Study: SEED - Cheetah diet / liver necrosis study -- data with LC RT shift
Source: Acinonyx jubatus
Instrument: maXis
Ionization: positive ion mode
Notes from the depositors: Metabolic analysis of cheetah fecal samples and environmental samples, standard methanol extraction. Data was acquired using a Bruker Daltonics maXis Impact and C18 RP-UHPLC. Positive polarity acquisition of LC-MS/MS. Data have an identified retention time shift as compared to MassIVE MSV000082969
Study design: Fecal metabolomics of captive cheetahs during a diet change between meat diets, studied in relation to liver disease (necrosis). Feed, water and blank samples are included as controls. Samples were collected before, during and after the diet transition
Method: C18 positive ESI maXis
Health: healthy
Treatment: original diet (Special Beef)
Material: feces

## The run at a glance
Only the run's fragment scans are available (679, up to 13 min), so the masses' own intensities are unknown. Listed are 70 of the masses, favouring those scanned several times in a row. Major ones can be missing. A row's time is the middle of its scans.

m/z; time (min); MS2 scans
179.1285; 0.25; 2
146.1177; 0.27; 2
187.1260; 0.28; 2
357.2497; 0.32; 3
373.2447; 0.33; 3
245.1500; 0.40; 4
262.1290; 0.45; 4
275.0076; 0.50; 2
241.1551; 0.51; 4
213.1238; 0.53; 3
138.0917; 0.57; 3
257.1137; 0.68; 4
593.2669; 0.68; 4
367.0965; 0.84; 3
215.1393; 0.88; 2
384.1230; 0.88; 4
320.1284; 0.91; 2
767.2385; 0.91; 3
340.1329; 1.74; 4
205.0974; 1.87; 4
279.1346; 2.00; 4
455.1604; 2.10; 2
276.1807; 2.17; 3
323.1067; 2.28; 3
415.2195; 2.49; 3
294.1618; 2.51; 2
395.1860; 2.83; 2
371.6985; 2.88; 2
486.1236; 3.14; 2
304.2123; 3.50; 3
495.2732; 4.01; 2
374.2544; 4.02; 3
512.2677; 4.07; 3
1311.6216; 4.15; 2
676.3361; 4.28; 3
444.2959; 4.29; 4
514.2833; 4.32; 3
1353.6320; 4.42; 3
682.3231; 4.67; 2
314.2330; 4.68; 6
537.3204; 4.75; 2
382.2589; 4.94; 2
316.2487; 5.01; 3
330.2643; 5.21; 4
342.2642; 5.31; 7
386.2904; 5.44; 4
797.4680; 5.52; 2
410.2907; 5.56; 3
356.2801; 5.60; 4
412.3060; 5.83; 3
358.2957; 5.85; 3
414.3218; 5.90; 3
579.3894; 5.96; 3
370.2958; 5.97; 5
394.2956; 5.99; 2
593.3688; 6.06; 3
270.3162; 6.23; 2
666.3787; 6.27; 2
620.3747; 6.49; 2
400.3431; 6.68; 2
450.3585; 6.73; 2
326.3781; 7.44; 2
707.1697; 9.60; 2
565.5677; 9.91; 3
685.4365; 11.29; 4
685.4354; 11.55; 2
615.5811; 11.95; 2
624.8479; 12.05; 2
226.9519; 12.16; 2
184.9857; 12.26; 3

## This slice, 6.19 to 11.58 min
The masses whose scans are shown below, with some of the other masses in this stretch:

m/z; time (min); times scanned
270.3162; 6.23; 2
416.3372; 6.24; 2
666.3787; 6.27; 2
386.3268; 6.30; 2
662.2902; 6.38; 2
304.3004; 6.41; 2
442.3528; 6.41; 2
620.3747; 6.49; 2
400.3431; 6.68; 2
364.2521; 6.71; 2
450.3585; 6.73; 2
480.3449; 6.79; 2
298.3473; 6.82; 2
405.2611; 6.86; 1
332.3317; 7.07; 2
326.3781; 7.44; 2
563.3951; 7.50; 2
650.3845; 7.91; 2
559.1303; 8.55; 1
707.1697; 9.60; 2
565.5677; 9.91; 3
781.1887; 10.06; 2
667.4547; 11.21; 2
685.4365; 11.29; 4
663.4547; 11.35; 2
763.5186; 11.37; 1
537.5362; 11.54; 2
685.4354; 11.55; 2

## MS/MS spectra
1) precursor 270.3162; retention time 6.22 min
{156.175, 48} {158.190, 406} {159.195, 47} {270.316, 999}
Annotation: Likely Dimethyldioctylammonium, CCCCCCCC[N+](C)(C)CCCCCCCC (C18H40N, [M]+). Class: Organonitrogen compounds.
Candidates for C18H40N [M]+, with the chance of each: Dimethyldioctylammonium, CCCCCCCC[N+](C)(C)CCCCCCCC (0.83) | other (0.17)
Peak formulas, by exact mass: 156.175: C10H22N+ | 158.190: C10H24N+ | 270.316: C18H40N+ precursor

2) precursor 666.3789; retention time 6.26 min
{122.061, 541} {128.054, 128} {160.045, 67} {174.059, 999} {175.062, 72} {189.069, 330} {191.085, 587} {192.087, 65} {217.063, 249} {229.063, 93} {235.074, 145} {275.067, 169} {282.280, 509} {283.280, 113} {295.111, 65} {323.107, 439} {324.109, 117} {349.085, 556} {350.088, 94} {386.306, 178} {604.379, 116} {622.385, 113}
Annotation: Tentative composition C34H56N3O8S+.
Peak formulas, by exact mass: 122.061: C7H8NO+ | 128.054: C6H10NS+ | 174.059: C7H12NO2S+ | 189.069: C7H13N2O2S+ | 275.067: C13H11N2O5+ | 282.280: C18H36NO+ | 386.306: C25H40NO2+ | 604.379: C33H54N3O5S+

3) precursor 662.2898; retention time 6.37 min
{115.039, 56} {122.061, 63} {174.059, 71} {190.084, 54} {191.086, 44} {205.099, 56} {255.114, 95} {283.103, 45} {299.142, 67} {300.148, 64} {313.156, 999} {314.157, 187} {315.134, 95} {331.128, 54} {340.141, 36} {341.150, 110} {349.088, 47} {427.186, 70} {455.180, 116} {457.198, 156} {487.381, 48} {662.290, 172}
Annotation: By mass alone: 122.061 C7H8NO+, 115.039 C5H7O3+.

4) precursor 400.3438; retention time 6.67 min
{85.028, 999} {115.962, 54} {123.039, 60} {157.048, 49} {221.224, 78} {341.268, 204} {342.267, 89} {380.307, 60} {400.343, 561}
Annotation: Composition C23H46NO4+; not identified further. Class: Fatty Acyls. This scan alone may not settle the call.
Peak formulas, by exact mass: 85.028: C4H5O2+ | 341.268: C20H37O4+ | 400.343: C23H46NO4+ precursor

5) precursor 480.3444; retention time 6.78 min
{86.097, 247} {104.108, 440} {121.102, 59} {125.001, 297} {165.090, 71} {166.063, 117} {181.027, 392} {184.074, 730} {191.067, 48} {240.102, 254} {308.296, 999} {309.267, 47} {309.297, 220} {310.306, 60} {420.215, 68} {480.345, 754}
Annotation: Likely formula C24H50NO6P ([M+H]+, ion C24H51NO6P+).
Peak formulas, by exact mass: 86.097: C5H12N+ | 104.108: C5H14NO+ | 121.102: C9H13+ | 125.001: C2H6O4P+ | 166.063: C5H13NO3P+ | 181.027: C5H10O5P+ | 184.074: C5H15NO4P+ | 308.296: C20H38NO+ | 480.345: C24H51NO6P+ precursor

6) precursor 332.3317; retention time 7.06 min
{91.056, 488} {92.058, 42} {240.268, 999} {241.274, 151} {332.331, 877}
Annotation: [M]+ of C23H42N; probably Benzyl-dimethyl-tetradecylammonium, CCCCCCCCCCCCCC[N+](C)(C)Cc1ccccc1 or a near isomer. Class: Benzene and substituted derivatives. This scan alone may not settle the call.
Peak formulas, by exact mass: 240.268: C16H34N+ | 332.331: C23H42N+ precursor

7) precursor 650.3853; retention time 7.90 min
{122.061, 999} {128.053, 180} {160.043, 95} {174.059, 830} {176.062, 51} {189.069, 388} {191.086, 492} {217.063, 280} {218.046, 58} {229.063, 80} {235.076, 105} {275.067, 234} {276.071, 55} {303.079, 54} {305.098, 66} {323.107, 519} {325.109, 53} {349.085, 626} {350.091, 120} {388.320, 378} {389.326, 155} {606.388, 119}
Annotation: Tentative composition C34H56N3O7S+.
Peak formulas, by exact mass: 122.061: C7H8NO+ | 128.053: C6H10NS+ | 160.043: C6H10NO2S+ | 174.059: C7H12NO2S+ | 189.069: C7H13N2O2S+ | 191.086: C15H11+ | 218.046: C11H8NO4+ | 275.067: C13H11N2O5+ | 303.079: C15H15N2O3S+

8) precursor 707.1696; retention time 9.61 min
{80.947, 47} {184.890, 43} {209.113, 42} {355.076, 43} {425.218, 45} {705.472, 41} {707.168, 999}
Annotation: Likely siloxane background ion. This scan alone may not settle the call.

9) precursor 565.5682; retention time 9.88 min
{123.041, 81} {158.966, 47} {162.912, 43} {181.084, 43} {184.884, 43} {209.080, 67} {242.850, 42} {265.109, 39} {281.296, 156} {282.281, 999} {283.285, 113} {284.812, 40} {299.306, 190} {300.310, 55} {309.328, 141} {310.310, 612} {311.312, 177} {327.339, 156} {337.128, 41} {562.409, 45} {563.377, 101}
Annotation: Tentative composition C36H73N2O2+. This spectrum alone may not be enough to confirm it.
Candidates for C36H72N2O2 [M+H]+, with the chance of each: N-[2-(hexadecanoylamino)ethyl]octadecanamide, CCCCCCCCCCCCCCCCCC(=O)NCCNC(=O)CCCCCCCCCCCCCCC (0.11) | CCCCCCCCCCCCCCCC(=O)NCCN(CC)C(=O)CCCCCCCCCCCCCCC (in silico) (0.05) | other (0.84)
Peak formulas, by exact mass: 281.296: C18H37N2+ | 282.281: C18H36NO+ | 299.306: C18H39N2O+ | 309.328: C20H41N2+ | 310.310: C20H40NO+ | 327.339: C20H43N2O+

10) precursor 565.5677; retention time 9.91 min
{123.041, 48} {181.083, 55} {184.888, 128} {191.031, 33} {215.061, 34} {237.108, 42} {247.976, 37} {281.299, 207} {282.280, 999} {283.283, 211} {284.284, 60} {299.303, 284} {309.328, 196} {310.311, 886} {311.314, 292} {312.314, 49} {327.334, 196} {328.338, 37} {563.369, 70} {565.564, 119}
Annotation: Tentative composition C36H73N2O2+. This spectrum alone may not be enough to confirm it.
Candidates for C36H72N2O2 [M+H]+, with the chance of each: N-[2-(hexadecanoylamino)ethyl]octadecanamide, CCCCCCCCCCCCCCCCCC(=O)NCCNC(=O)CCCCCCCCCCCCCCC (0.11) | CCCCCCCCCCCCCCCC(=O)NCCN(CC)C(=O)CCCCCCCCCCCCCCC (in silico) (0.05) | other (0.84)
Peak formulas, by exact mass: 282.280: C18H36NO+ | 309.328: C20H41N2+ | 310.311: C20H40NO+ | 565.564: C36H73N2O2+ precursor

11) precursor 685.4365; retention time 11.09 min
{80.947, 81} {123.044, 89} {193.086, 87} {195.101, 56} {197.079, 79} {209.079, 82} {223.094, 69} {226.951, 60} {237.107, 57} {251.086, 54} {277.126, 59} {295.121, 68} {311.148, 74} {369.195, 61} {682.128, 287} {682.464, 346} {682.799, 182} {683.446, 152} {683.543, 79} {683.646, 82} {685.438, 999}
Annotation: Tentative composition C42H63NaO4P+. This ion alone may not settle the call.

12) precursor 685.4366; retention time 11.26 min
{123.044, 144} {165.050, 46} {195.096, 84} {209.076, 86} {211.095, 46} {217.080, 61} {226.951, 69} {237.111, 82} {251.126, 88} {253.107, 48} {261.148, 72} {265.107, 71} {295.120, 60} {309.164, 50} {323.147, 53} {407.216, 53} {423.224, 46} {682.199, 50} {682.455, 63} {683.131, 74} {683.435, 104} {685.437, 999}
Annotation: Tentative composition C42H63NaO4P+. This ion alone may not settle the call.

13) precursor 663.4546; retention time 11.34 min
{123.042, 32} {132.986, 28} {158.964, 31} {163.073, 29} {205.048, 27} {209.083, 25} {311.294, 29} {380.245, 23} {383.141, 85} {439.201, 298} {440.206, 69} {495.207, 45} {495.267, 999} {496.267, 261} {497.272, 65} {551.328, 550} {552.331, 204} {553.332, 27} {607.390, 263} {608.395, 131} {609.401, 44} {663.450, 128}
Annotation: [M+H]+, C42H63O4P, CC(C)(C)c1ccc(OP(=O)(Oc2ccc(C(C)(C)C)cc2C(C)(C)C)Oc2ccc(C(C)(C)C)cc2C(C)(C)C)c(C(C)(C)C)c1, Tris(2,4-di-tert-butylphenyl)phosphate [level 2].
Peak formulas, by exact mass: 383.141: C22H24O4P+ | 495.267: C30H40O4P+ | 551.328: C34H48O4P+ | 607.390: C38H56O4P+ | 663.450: C42H64O4P+ precursor

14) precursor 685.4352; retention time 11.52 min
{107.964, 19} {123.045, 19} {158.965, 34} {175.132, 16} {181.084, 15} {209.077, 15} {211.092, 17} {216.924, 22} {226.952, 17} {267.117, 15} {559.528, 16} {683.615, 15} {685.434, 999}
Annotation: Tentative composition C42H63NaO4P+. This scan alone may not settle the call.

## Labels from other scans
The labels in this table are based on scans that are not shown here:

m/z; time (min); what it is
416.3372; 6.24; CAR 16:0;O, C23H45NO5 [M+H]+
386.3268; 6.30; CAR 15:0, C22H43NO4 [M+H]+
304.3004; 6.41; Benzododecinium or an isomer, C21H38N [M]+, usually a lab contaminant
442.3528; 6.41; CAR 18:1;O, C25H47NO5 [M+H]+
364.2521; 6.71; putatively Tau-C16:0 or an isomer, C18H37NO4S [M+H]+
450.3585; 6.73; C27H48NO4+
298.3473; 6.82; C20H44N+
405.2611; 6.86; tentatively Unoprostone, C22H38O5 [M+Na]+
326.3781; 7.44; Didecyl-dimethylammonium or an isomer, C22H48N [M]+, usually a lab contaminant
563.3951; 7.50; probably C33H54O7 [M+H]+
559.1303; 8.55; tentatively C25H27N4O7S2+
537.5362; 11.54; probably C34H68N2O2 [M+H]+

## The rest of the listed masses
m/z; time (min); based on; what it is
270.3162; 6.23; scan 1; likely Dimethyldioctylammonium, C18H40N [M]+, usually a lab contaminant
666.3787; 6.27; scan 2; tentatively C34H56N3O8S+
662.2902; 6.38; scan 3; unassigned
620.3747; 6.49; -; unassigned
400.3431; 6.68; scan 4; probably C23H46NO4+
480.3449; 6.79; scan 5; probably C24H50NO6P [M+H]+
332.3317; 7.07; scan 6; likely Benzyl-dimethyl-tetradecylammonium or an isomer, C23H42N [M]+, usually a lab contaminant
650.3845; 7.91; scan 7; tentatively C34H56N3O7S+
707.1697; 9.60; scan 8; probably a siloxane background ion
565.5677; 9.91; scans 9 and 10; tentatively C36H73N2O2+
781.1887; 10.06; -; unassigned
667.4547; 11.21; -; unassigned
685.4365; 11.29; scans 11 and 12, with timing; probably [M+Na]+ of the molecule that gives 663.4547 (putatively Tris(2,4-di-tert-butylphenyl)phosphate), usually a lab contaminant
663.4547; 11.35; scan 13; putatively Tris(2,4-di-tert-butylphenyl)phosphate, C42H63O4P [M+H]+, usually a lab contaminant
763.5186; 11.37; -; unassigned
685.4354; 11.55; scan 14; tentatively C42H63NaO4P+

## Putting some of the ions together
- At 11.35 min, 2 masses probably come from one molecule, putatively Tris(2,4-di-tert-butylphenyl)phosphate (C42H63O4P), usually a lab contaminant: 663.4547 [M+H]+ and 685.4365 [M+Na]+.